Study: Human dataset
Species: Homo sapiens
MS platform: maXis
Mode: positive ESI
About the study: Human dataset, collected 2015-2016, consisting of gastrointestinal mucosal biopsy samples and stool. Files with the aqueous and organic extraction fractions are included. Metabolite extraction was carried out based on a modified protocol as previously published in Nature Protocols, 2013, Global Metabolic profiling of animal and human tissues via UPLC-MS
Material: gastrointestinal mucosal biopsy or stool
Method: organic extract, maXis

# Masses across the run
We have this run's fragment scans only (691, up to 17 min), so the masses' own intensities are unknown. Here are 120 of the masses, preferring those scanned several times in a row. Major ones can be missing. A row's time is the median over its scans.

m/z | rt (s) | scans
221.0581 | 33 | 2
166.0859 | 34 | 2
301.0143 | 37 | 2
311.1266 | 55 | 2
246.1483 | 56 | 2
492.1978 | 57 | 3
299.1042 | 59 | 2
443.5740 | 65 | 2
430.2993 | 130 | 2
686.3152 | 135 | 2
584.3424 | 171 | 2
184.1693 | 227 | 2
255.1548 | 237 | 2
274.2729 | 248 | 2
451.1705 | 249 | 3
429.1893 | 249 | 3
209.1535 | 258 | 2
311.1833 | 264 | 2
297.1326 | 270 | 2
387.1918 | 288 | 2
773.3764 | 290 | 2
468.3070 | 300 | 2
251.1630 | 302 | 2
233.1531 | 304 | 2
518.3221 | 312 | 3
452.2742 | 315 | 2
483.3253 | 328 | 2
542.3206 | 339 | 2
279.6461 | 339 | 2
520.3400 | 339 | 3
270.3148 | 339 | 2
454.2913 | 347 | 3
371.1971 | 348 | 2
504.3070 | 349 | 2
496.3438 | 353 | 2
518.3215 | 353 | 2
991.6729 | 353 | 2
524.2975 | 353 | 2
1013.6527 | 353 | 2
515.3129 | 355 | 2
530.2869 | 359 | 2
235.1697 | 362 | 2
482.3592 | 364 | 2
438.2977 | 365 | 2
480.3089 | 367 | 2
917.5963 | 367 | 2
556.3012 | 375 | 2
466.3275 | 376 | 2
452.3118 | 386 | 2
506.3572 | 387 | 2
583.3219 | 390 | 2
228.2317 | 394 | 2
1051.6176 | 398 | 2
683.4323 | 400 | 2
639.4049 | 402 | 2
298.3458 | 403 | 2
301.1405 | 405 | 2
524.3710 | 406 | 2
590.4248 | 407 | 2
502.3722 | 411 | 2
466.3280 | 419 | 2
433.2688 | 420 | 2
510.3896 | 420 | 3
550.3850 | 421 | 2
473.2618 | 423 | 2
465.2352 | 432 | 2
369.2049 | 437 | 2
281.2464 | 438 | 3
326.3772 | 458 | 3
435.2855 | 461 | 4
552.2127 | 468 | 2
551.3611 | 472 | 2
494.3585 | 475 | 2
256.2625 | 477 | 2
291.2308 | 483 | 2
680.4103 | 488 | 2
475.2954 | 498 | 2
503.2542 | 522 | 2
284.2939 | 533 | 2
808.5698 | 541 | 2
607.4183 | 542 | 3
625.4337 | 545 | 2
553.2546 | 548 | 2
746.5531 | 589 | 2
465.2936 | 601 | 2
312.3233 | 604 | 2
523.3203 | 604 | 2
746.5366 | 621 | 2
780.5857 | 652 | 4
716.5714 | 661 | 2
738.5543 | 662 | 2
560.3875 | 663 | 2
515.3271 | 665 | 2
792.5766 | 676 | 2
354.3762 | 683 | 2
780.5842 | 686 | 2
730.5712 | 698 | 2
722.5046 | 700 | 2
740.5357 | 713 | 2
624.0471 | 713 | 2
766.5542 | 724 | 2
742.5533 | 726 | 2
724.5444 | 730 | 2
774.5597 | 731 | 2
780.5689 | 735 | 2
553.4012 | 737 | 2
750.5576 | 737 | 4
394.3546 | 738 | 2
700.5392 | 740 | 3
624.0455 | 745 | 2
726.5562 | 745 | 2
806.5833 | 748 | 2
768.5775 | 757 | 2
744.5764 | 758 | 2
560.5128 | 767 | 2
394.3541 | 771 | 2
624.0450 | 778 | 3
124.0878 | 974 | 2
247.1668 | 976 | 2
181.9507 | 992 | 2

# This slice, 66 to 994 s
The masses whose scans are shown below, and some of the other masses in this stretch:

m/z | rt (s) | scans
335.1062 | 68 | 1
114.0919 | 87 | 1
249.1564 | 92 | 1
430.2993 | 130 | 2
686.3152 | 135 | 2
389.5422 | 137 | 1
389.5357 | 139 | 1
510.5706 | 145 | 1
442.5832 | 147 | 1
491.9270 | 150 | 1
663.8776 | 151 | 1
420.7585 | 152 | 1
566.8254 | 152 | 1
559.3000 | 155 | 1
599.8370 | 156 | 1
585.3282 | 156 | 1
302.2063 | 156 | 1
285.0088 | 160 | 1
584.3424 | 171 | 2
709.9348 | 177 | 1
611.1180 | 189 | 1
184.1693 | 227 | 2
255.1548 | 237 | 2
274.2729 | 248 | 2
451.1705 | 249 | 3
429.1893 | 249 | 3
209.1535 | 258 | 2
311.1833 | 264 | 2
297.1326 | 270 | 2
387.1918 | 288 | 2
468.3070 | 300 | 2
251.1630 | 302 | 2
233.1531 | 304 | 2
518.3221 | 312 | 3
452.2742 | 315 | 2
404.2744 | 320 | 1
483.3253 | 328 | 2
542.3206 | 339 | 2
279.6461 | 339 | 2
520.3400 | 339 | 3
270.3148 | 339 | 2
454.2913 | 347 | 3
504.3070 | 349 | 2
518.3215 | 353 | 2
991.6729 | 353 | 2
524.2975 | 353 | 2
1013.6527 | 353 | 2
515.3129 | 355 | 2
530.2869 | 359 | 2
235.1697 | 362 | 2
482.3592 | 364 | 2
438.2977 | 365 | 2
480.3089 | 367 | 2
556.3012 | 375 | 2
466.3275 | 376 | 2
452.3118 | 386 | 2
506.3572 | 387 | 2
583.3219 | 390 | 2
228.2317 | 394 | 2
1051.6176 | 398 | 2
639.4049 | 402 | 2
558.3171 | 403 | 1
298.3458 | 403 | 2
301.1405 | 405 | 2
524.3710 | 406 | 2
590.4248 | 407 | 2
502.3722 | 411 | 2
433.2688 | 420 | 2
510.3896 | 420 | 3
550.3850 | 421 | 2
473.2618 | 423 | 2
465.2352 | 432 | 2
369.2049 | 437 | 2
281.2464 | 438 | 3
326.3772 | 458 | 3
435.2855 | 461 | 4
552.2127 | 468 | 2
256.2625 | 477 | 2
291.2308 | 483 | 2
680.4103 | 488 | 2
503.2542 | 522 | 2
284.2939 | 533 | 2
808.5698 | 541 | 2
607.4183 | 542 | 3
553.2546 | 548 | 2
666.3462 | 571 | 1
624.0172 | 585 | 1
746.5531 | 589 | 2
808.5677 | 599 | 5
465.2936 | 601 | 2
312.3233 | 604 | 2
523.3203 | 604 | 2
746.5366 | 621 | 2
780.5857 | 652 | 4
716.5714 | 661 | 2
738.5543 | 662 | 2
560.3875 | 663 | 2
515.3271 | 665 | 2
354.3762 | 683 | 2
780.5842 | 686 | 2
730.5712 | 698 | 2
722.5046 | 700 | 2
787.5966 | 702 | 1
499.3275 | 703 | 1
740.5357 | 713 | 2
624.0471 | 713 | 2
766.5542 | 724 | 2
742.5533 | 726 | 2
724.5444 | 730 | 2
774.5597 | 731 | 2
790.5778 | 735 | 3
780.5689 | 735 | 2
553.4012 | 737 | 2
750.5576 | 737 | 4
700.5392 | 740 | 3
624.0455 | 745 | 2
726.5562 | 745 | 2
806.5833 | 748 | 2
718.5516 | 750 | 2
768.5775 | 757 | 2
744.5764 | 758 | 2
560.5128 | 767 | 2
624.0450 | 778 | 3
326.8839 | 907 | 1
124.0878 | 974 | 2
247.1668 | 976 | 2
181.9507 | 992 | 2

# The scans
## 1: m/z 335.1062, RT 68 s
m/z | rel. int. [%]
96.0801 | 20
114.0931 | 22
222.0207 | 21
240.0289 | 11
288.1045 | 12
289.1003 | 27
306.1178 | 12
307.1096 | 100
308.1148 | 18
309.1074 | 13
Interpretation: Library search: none. Formula candidates: C16H19N2O4S+, score 0.30. Losses from the precursor: CH2O2 to 289.1003. Small ions: 96.0801 C6H10N+.

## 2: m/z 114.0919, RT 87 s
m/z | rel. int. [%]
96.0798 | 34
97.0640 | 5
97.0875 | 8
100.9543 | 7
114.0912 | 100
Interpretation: Ion C6H12NO+, likely [M+H]+ of C6H11NO; structure open. Confidence 0.83.
Fragment ions: 96.0798: C6H10N+ (loss of H2O); 97.0640: C6H9O+ (loss of NH3); 114.0912: C6H12NO+ (precursor)

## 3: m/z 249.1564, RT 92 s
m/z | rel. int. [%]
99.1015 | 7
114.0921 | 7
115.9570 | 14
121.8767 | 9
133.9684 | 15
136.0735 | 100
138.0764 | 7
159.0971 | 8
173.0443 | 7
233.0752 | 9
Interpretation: Elutes with scan 2, and together they fit one molecule, C6H11NO, as [M+H]+ there and [2M+Na]+ here. From this scan alone: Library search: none. Formula: undetermined. Small ions: 114.0921 C6H12NO+.

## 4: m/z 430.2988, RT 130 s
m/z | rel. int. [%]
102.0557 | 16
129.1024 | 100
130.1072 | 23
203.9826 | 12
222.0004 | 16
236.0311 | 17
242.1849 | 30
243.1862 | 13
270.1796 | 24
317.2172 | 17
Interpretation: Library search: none. Formula: undetermined. Small ions: 129.1024 C6H13N2O+, 102.0557 C4H8NO2+.

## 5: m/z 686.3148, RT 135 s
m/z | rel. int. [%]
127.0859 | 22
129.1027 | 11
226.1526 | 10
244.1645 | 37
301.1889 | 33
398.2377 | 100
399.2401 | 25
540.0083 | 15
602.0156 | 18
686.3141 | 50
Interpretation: Ion C29H48N7O10S+, likely [M+H]+ of C29H47N7O10S; structure open. Confidence 0.86.
Fragment ions: 127.0859: C6H11N2O+; 129.1027: C6H13N2O+; 226.1526: C9H18N6O+•; 244.1645: C11H22N3O3+; 686.3141: C29H48N7O10S+ (precursor)
Possible structures for C29H47N7O10S [M+H]+ (probability): CSCCC(NC(C)=O)C(=O)NC(CC(=O)O)C(=O)N1CCCC1C(=O)NCC(=O)N1CCCC1C(=O)NC(CCCCN)C(=O)O (in silico), p=0.21; other, p=0.79

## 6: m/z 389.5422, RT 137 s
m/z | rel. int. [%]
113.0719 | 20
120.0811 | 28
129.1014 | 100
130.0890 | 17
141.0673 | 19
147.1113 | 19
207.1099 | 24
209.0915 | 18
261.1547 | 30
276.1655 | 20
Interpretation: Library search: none. Formula: undetermined. Small ions: 120.0811 C8H10N+. Often a marker: 120.0811 (phenylalanine immonium); isomers are possible.

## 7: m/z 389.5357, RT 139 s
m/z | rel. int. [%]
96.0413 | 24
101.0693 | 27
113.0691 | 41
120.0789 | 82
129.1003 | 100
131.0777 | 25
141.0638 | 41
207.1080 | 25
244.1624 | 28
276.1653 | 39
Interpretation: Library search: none. Formula: undetermined.

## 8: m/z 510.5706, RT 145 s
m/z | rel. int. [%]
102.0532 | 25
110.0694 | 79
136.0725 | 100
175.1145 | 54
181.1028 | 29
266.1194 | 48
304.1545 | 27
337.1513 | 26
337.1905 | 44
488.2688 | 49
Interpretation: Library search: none. Formula: undetermined.

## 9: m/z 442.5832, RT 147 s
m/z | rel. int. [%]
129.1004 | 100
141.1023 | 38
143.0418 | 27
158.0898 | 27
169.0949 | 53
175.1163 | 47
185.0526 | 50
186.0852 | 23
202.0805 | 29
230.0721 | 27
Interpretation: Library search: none. Formula: undetermined. Small ions: 141.1023 C7H13N2O+.

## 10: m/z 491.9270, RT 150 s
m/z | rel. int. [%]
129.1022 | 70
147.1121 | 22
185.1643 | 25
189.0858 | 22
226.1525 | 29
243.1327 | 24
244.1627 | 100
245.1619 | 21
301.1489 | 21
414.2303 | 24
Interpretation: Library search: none. Formula: undetermined. Small ions: 147.1121 C6H15N2O2+, 129.1022 C6H13N2O+.

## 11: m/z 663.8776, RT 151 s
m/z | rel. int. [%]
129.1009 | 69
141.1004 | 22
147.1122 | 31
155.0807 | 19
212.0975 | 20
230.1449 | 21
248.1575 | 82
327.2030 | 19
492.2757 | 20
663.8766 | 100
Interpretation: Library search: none. Formula: undetermined. Small ions: 147.1122 C6H15N2O2+.

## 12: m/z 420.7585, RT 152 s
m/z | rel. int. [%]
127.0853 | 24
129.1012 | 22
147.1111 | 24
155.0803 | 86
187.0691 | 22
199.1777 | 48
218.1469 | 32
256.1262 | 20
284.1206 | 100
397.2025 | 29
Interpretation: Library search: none. Formula: undetermined.

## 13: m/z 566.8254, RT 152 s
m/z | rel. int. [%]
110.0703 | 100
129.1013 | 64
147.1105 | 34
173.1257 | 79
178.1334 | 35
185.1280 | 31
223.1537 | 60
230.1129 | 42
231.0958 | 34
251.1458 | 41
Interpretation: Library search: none. Formula: undetermined. Small ions: 110.0703 C5H8N3+. Often a marker: 110.0703 (histidine immonium); isomers are possible.

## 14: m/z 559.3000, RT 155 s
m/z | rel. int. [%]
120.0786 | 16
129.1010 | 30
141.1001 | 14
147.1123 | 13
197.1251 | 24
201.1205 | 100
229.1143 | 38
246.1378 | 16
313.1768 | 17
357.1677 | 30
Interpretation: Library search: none. Formula: undetermined. Small ions: 147.1123 C6H15N2O2+.

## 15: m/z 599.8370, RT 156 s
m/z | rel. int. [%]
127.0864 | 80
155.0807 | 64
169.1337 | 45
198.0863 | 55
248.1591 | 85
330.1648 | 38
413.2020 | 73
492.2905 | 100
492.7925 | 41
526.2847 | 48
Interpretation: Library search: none. Formula: undetermined. Small ions: 169.1337 C9H17N2O+.

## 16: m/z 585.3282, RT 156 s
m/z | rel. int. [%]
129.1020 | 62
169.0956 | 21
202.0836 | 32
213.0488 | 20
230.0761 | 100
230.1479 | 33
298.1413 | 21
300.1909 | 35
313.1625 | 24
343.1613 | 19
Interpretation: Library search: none. Formula: undetermined.

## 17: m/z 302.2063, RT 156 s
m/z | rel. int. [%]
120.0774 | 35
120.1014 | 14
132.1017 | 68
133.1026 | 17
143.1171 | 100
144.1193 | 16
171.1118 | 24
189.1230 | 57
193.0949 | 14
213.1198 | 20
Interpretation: Best ion formula, uncertain: C14H28N3O4+. Confidence 0.54.
Fragment ions: 120.0774: C3H10N3O2+; 120.1014: C5H14NO2+; 132.1017: C6H14NO2+; 143.1171: C7H15N2O+; 171.1118: C8H15N2O2+; 189.1230: C8H17N2O3+
Possible structures for C14H27N3O4 [M+H]+ (probability): CC(C)CC(N)C(=O)NCC(=O)NC(CC(C)C)C(=O)O, p=0.09; Gly-Ile-Ile, CCC(C)C(NC(=O)C(NC(=O)CN)C(C)CC)C(=O)O, p=0.06; Gly-Ile-Leu, CCC(C)C(NC(=O)CN)C(=O)NC(CC(C)C)C(=O)O, p=0.06; Gly-Leu-Ile, CCC(C)C(NC(=O)C(CC(C)C)NC(=O)CN)C(=O)O, p=0.05; Gly-Leu-Leu, CC(C)CC(NC(=O)C(CC(C)C)NC(=O)CN)C(=O)O, p=0.05; other, p=0.69

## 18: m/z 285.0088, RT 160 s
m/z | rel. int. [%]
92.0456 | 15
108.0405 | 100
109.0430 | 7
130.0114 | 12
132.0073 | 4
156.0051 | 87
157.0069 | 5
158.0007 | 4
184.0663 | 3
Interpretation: Best ion formula, uncertain: C9H9N4O3S2+.

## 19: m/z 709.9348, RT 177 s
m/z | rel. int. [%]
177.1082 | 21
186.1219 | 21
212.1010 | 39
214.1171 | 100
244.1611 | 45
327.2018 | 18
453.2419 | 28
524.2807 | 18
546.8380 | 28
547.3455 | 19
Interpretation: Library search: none. Formula: undetermined.

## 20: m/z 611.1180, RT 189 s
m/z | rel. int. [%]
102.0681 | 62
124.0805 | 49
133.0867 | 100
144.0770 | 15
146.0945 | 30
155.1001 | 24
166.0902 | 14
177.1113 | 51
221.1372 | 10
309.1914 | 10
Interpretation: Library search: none. Formula: undetermined. Small ions: 133.0867 C6H13O3+. Often a marker: 133.0867 (polyethylene glycol unit); isomers are possible.

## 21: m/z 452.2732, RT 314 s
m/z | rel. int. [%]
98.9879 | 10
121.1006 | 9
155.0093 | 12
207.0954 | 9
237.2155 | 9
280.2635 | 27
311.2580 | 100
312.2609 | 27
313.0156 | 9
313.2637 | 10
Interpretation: Best ion formula, uncertain: C21H43NO7P+. Confidence 0.76.
Fragment ions: 121.1006: C9H13+; 155.0093: C3H8O5P+; 280.2635: C18H34NO+; 311.2580: C19H35O3+

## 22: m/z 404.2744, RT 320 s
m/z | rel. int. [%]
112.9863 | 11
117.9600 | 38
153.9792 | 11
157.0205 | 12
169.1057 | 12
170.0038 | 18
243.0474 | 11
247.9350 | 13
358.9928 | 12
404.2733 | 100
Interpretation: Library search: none. Formula: undetermined.

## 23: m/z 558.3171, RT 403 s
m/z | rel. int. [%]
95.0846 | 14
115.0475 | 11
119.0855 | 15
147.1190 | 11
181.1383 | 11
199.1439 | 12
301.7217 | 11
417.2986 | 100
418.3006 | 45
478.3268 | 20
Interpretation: Best ion formula, uncertain: C28H49NO8P+. Confidence 0.90. Likely class: Glycerophospholipids.
Fragment ions: 95.0846: C7H11+; 119.0855: C9H11+; 417.2986: C26H41O4+

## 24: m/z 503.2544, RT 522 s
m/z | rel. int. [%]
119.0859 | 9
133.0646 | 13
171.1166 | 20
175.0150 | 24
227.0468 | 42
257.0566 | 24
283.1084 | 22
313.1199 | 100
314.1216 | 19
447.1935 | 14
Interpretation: Best ion formula, uncertain: C28H40O6P+. Confidence 0.52.
Fragment ions: 119.0859: C9H11+; 133.0646: C9H9O+; 171.1166: C13H15+; 175.0150: C6H8O4P+; 227.0468: C10H12O4P+; 257.0566: C11H14O5P+; 283.1084: C14H20O4P+; 313.1199: C15H22O5P+; 447.1935: C24H32O6P+ (loss of C4H8)

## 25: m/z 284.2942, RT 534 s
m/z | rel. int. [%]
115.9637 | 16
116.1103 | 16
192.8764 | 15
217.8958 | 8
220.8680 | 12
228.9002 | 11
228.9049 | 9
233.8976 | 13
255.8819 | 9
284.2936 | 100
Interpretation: Best ion formula, uncertain: C18H38NO+.

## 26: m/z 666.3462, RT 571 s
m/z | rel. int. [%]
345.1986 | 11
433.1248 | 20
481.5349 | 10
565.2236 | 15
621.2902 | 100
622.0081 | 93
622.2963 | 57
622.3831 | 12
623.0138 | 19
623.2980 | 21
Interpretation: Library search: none. Formula: undetermined. Losses from the precursor: C2H7N to 621.2902.

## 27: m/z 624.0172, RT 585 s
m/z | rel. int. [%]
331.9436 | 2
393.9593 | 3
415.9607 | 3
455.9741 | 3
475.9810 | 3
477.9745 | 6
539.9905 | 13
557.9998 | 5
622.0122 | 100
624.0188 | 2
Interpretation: Reads as inorganic or metal-containing ion. Confidence 0.80.

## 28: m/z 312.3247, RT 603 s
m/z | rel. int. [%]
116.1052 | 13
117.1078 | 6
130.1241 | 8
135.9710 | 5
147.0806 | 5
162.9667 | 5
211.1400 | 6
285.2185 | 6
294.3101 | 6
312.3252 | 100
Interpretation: Best ion formula, uncertain: C20H42NO+. A better scan would help confirm this.

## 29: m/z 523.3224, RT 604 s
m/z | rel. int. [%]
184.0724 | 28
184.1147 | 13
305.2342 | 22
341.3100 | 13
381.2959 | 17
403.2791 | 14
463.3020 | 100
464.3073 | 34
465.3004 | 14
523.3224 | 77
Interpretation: Best ion formula, uncertain: C27H48NaO8+. Confidence 0.54.
Fragment ions: 381.2959: C21H42NaO4+; 403.2791: C23H40NaO4+; 463.3020: C25H44NaO6+ (loss of C2H4O2); 523.3224: C27H48NaO8+ (precursor)
Possible structures for C27H48O8 [M+Na]+ (probability): 2,3-diacetyloxypropyl 12-acetyloxyoctadecanoate, CCCCCCC(CCCCCCCCCCC(=O)OCC(COC(C)=O)OC(C)=O)OC(C)=O, p=0.23; 2,3-diacetyloxypropyl 9-acetyloxyoctadecanoate, CCCCCCCCCC(CCCCCCCC(=O)OCC(COC(C)=O)OC(C)=O)OC(C)=O, p=0.09; 2,3-diacetyloxypropyl 3-acetyloxyoctadecanoate, CCCCCCCCCCCCCCCC(CC(=O)OCC(COC(C)=O)OC(C)=O)OC(C)=O, p=0.08; 2,3-diacetyloxypropyl 10-acetyloxyoctadecanoate, CCCCCCCCC(CCCCCCCCC(=O)OCC(COC(C)=O)OC(C)=O)OC(C)=O, p=0.06; 1,3-diacetyloxypropan-2-yl 9-acetyloxyoctadecanoate, CCCCCCCCCC(CCCCCCCC(=O)OC(COC(C)=O)COC(C)=O)OC(C)=O, p=0.04; other, p=0.50

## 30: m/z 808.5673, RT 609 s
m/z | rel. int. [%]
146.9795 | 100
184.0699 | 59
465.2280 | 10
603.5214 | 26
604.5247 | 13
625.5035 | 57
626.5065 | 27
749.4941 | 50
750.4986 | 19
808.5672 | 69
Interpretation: Ion C42H83NO11P+, likely [M+H]+ of C42H82NO11P; structure open. Confidence 0.71. Likely class: Glycerophospholipids. A better scan would help confirm this.
Fragment ions: 146.9795: C3HNO6+•; 625.5035: C37H69O7+; 749.4941: C39H74O11P+ (loss of C3H9N); 808.5672: C42H83NO11P+ (precursor)
Possible structures for C42H82NO11P [M+H]+ (probability): CCCCCCCCCCCCCCCC(=O)OCC(COP(=O)([O-])OCC[N+](C)(C)C)OC(=O)CCCCCCCC1OOC(CCCCCCCC)O1, p=0.28; other, p=0.72

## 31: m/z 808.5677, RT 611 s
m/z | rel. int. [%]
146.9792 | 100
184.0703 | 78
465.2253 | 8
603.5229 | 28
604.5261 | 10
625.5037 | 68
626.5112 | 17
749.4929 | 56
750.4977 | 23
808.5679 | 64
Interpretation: Ion C42H83NO11P+, likely [M+H]+ of C42H82NO11P; structure open. Confidence 0.71. Likely class: Glycerophospholipids. A better scan would help confirm this.
Fragment ions: 146.9792: C3HNO6+•; 465.2253: C21H38O9P+; 625.5037: C37H69O7+; 749.4929: C39H74O11P+ (loss of C3H9N); 808.5679: C42H83NO11P+ (precursor)
Possible structures for C42H82NO11P [M+H]+ (probability): CCCCCCCCCCCCCCCC(=O)OCC(COP(=O)([O-])OCC[N+](C)(C)C)OC(=O)CCCCCCCC1OOC(CCCCCCCC)O1, p=0.28; other, p=0.72

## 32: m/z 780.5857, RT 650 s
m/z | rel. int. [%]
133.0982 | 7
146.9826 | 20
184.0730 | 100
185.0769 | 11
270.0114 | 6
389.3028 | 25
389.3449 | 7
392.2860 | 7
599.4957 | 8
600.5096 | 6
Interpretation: Best ion formula, uncertain: C45H83NO7P+.
Fragment ions: 184.0730: C5H15NO4P+; 389.3028: C25H41O3+

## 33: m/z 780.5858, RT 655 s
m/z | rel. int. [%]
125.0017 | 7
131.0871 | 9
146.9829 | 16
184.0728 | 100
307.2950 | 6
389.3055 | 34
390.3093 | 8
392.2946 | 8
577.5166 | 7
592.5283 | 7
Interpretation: Ion C45H83NO7P+, likely [M+H]+ of C45H82NO7P; structure open. Confidence 0.79.
Fragment ions: 146.9829: C4H4O4P+; 184.0728: C5H15NO4P+; 389.3055: C25H41O3+; 392.2946: C27H38NO+; 577.5166: C37H69O4+; 592.5283: C37H70NO4+

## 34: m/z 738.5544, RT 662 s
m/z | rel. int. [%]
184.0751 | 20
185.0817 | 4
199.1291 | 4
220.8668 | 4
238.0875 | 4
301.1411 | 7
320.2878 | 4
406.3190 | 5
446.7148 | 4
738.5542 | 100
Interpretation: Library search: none. Formula: undetermined.

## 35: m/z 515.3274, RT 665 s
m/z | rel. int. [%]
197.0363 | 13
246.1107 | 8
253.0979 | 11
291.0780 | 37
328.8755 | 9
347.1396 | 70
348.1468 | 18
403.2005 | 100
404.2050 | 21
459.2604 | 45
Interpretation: Ion C31H48O4P+, likely [M+H]+ of C31H47O4P; structure open. Confidence 0.84.
Fragment ions: 197.0363: C9H10O3P+; 253.0979: C13H18O3P+; 291.0780: C15H16O4P+; 347.1396: C19H24O4P+; 348.1468: C19H25O4P+•; 403.2005: C23H32O4P+
Possible structures for C31H47O4P [M+H]+ (probability): CC(=O)CP(=O)(Oc1ccc(C(C)(C)C)cc1C(C)(C)C)Oc1ccc(C(C)(C)C)cc1C(C)(C)C (in silico), p=0.06; CC(C)(C)c1cc2c(c(C(C)(C)C)c1)OP(=O)(O)Oc1c(cc(C(C)(C)C)cc1C(C)(C)C)CCC2, p=0.06; other, p=0.88

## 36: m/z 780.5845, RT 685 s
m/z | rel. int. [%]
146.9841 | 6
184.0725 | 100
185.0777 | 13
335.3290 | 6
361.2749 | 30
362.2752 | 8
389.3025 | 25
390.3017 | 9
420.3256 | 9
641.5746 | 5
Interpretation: Best ion formula, uncertain: C45H83NO7P+.
Fragment ions: 146.9841: C4H4O4P+; 184.0725: C5H15NO4P+; 335.3290: C23H43O+; 361.2749: C23H37O3+; 389.3025: C25H41O3+; 390.3017: C24H40NO3+; 420.3256: C29H42NO+

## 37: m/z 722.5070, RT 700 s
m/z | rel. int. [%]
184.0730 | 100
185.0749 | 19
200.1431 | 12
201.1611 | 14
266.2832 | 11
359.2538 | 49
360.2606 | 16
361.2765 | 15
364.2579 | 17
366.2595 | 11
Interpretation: Best ion formula, uncertain: C41H73NO7P+. Confidence 0.76. Likely class: Glycerophospholipids.
Fragment ions: 184.0730: C5H15NO4P+; 200.1431: C14H18N+; 266.2832: C18H36N+; 361.2765: C26H35N+•; 364.2579: C22H36O4+•

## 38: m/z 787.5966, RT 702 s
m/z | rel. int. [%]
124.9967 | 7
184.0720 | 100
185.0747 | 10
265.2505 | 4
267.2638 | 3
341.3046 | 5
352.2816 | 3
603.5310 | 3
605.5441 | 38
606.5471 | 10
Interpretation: Composition C44H85NO8P+; not identified further. Confidence 0.95. Likely class: Glycerophospholipids. The selected precursor is its M+1 isotope peak.

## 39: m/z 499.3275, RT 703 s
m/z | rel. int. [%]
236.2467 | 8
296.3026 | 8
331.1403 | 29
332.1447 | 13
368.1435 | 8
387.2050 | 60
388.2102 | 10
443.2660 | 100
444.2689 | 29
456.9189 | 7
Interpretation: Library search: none. Formula: undetermined. Losses from the precursor: C4H8 to 443.2660.

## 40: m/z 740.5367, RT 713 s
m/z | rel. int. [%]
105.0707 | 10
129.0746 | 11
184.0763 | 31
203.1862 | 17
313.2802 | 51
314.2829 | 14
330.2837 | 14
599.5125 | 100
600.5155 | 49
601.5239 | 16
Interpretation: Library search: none. Formula: undetermined.

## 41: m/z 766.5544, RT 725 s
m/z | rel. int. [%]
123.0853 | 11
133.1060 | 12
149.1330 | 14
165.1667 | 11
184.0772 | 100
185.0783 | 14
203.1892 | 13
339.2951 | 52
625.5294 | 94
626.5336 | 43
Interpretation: Best ion formula, uncertain: C40H81NO10P+. A better scan would help confirm this.

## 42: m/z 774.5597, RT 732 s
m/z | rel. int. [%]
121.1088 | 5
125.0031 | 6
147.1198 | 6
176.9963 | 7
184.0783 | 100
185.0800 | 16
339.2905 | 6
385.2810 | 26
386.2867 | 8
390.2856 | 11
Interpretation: Best ion formula, uncertain: C42H81NO9P+. Much of the strong signal is not assigned to this ion.

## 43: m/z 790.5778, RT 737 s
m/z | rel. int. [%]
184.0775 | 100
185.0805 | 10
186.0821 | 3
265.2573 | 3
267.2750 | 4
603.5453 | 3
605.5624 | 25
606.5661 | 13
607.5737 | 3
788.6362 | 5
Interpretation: Best ion formula, uncertain: C46H81NO7P+. A better scan would help confirm this.

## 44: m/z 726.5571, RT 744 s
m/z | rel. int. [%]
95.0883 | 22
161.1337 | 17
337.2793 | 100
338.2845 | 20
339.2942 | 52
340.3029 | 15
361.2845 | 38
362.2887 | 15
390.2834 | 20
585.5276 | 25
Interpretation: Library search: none. Formula: undetermined.

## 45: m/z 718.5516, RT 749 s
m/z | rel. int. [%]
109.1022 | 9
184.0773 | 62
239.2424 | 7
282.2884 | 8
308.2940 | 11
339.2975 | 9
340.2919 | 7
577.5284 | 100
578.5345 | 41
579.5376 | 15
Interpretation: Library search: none. Formula: undetermined.

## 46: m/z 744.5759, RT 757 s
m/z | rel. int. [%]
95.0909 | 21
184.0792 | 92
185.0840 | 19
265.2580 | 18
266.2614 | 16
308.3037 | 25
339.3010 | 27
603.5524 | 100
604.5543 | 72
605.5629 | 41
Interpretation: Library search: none. Formula: undetermined.

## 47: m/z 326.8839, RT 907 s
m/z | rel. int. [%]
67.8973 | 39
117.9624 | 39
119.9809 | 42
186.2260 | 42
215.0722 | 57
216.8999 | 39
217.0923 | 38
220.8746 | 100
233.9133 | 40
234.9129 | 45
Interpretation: Reads as inorganic or metal-containing ion. Confidence 0.65.

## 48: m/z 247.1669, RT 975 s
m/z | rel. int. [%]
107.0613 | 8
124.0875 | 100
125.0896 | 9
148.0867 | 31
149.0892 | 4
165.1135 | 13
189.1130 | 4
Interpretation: Best ion formula, uncertain: C12H19N6+. Confidence 0.74.
Fragment ions: 124.0875: C6H10N3+; 148.0867: C8H10N3+ (loss of C4H9N3); 165.1135: C8H13N4+ (loss of C4H6N2); 189.1130: C10H13N4+ (loss of C2H6N2)

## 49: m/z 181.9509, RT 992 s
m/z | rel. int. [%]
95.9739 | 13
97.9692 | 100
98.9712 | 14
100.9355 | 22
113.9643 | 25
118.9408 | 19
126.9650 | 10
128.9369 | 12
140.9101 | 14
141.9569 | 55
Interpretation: Reads as inorganic or metal-containing ion. Confidence 0.80.

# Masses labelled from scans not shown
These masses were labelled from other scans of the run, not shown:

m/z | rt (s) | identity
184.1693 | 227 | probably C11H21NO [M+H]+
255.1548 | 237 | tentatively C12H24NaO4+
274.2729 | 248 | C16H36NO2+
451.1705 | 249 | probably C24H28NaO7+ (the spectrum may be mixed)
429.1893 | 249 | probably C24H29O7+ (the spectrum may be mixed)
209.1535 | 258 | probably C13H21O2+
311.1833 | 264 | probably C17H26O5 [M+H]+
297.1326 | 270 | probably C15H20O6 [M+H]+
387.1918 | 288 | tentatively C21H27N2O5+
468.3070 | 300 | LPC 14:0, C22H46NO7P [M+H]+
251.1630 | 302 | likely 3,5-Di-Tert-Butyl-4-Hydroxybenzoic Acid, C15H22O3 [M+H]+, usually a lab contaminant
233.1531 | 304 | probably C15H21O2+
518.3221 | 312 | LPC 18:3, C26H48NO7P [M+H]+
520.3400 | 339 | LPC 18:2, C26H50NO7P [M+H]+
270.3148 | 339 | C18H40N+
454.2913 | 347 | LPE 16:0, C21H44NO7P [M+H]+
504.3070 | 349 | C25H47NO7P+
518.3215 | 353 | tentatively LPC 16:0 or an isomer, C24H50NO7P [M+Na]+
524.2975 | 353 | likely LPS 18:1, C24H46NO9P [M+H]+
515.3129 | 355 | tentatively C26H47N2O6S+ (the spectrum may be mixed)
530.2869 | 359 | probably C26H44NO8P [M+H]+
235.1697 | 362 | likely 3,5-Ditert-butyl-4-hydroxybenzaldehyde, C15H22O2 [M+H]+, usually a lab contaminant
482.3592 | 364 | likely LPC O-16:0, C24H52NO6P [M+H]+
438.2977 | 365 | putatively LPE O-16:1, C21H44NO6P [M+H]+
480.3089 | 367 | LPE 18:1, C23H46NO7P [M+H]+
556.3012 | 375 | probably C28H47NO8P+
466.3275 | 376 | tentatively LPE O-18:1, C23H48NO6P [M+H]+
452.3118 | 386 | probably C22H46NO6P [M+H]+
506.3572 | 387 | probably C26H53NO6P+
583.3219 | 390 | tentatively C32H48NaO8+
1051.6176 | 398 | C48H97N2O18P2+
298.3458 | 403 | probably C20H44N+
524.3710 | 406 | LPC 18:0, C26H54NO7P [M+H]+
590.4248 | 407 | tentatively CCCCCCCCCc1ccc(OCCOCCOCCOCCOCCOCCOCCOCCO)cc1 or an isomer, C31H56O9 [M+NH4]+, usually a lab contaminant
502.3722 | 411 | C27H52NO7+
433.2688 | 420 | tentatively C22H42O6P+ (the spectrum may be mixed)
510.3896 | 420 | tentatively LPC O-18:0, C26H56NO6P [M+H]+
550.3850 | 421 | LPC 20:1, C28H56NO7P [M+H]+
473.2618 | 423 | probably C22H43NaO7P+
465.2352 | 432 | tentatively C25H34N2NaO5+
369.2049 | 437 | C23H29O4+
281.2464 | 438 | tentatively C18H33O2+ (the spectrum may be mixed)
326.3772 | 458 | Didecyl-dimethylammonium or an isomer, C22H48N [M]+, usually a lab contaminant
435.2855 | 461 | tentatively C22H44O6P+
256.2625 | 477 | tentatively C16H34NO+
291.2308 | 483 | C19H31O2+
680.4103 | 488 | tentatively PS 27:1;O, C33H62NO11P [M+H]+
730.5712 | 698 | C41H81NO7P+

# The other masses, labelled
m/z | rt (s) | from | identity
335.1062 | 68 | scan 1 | unknown
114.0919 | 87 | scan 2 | probably C6H11NO [M+H]+
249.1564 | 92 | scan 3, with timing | probably [2M+Na]+ of the molecule that gives 114.0919 (C6H11NO)
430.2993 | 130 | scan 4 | unknown
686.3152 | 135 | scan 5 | probably C29H47N7O10S [M+H]+
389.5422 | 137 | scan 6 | unknown
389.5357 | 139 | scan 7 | unknown
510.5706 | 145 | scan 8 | unknown
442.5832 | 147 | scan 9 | unknown
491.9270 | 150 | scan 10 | unknown
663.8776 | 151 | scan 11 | unknown
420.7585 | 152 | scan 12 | unknown
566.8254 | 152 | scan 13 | unknown
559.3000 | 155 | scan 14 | unknown
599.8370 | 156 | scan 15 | unknown
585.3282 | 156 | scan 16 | unknown
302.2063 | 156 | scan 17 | tentatively C14H28N3O4+
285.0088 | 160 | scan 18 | tentatively C9H9N4O3S2+
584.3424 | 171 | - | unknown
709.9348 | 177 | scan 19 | unknown
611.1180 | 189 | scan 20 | unknown
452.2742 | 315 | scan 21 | tentatively C21H43NO7P+
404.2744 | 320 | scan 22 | unknown
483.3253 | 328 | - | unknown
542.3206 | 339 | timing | probably [M+Na]+ of the molecule that gives 520.3400 (LPC 18:2)
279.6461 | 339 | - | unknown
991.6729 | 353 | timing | probably [2M+H]+ of the molecule that gives 518.3215 (tentatively LPC 16:0 or an isomer)
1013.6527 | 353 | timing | probably [2M+Na]+ of the molecule that gives 518.3215 (tentatively LPC 16:0 or an isomer)
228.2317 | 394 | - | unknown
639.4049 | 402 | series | probably an ethoxylated polymer, one of a series with steps of C2H4O
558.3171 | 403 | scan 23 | tentatively C28H49NO8P+
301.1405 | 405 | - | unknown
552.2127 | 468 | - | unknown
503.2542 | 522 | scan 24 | tentatively C28H40O6P+
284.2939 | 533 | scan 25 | tentatively C18H38NO+
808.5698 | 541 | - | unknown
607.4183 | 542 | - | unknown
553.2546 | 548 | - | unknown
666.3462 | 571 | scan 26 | unknown
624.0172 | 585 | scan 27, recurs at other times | probably an inorganic or metal-containing ion (perhaps background, or a peak's tail)
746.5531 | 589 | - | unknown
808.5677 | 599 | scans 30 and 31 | probably C42H82NO11P [M+H]+
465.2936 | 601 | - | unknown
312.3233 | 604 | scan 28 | tentatively C20H42NO+
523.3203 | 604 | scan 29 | tentatively C27H48NaO8+
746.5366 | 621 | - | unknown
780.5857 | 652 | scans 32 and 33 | probably C45H82NO7P [M+H]+
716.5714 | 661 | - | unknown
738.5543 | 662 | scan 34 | unknown
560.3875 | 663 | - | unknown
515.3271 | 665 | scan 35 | probably C31H47O4P [M+H]+
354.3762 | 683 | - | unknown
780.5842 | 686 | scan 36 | tentatively C45H83NO7P+
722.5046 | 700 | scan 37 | tentatively C41H73NO7P+
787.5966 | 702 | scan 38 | perhaps an isotope peak of C44H85NO8P+
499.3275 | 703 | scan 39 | unknown
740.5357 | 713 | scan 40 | unknown
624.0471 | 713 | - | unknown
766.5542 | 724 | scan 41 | tentatively C40H81NO10P+
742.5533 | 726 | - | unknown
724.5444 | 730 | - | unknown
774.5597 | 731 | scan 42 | tentatively C42H81NO9P+ (the spectrum may be mixed)
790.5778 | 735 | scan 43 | tentatively C46H81NO7P+
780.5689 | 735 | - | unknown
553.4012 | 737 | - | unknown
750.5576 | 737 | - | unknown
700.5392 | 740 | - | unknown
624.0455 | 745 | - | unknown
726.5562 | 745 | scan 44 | unknown
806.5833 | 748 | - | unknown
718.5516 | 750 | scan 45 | unknown
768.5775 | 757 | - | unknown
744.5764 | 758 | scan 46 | unknown
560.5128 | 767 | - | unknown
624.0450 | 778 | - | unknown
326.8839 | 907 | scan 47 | probably an inorganic or metal-containing ion
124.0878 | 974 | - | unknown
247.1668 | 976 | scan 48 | tentatively C12H19N6+
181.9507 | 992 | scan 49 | probably an inorganic or metal-containing ion

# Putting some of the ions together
- At 87 s, 2 masses probably come from one molecule, C6H11NO: 114.0919 [M+H]+ and 249.1564 [2M+Na]+.
- At 339 s, 2 masses probably come from one molecule, LPC 18:2 (C26H50NO7P): 520.3400 [M+H]+ and 542.3206 [M+Na]+.
- At 353 s, 3 masses probably come from one molecule, tentatively LPC 16:0 or an isomer (C24H50NO7P): 518.3215 [M+Na]+, 991.6729 [2M+H]+ and 1013.6527 [2M+Na]+.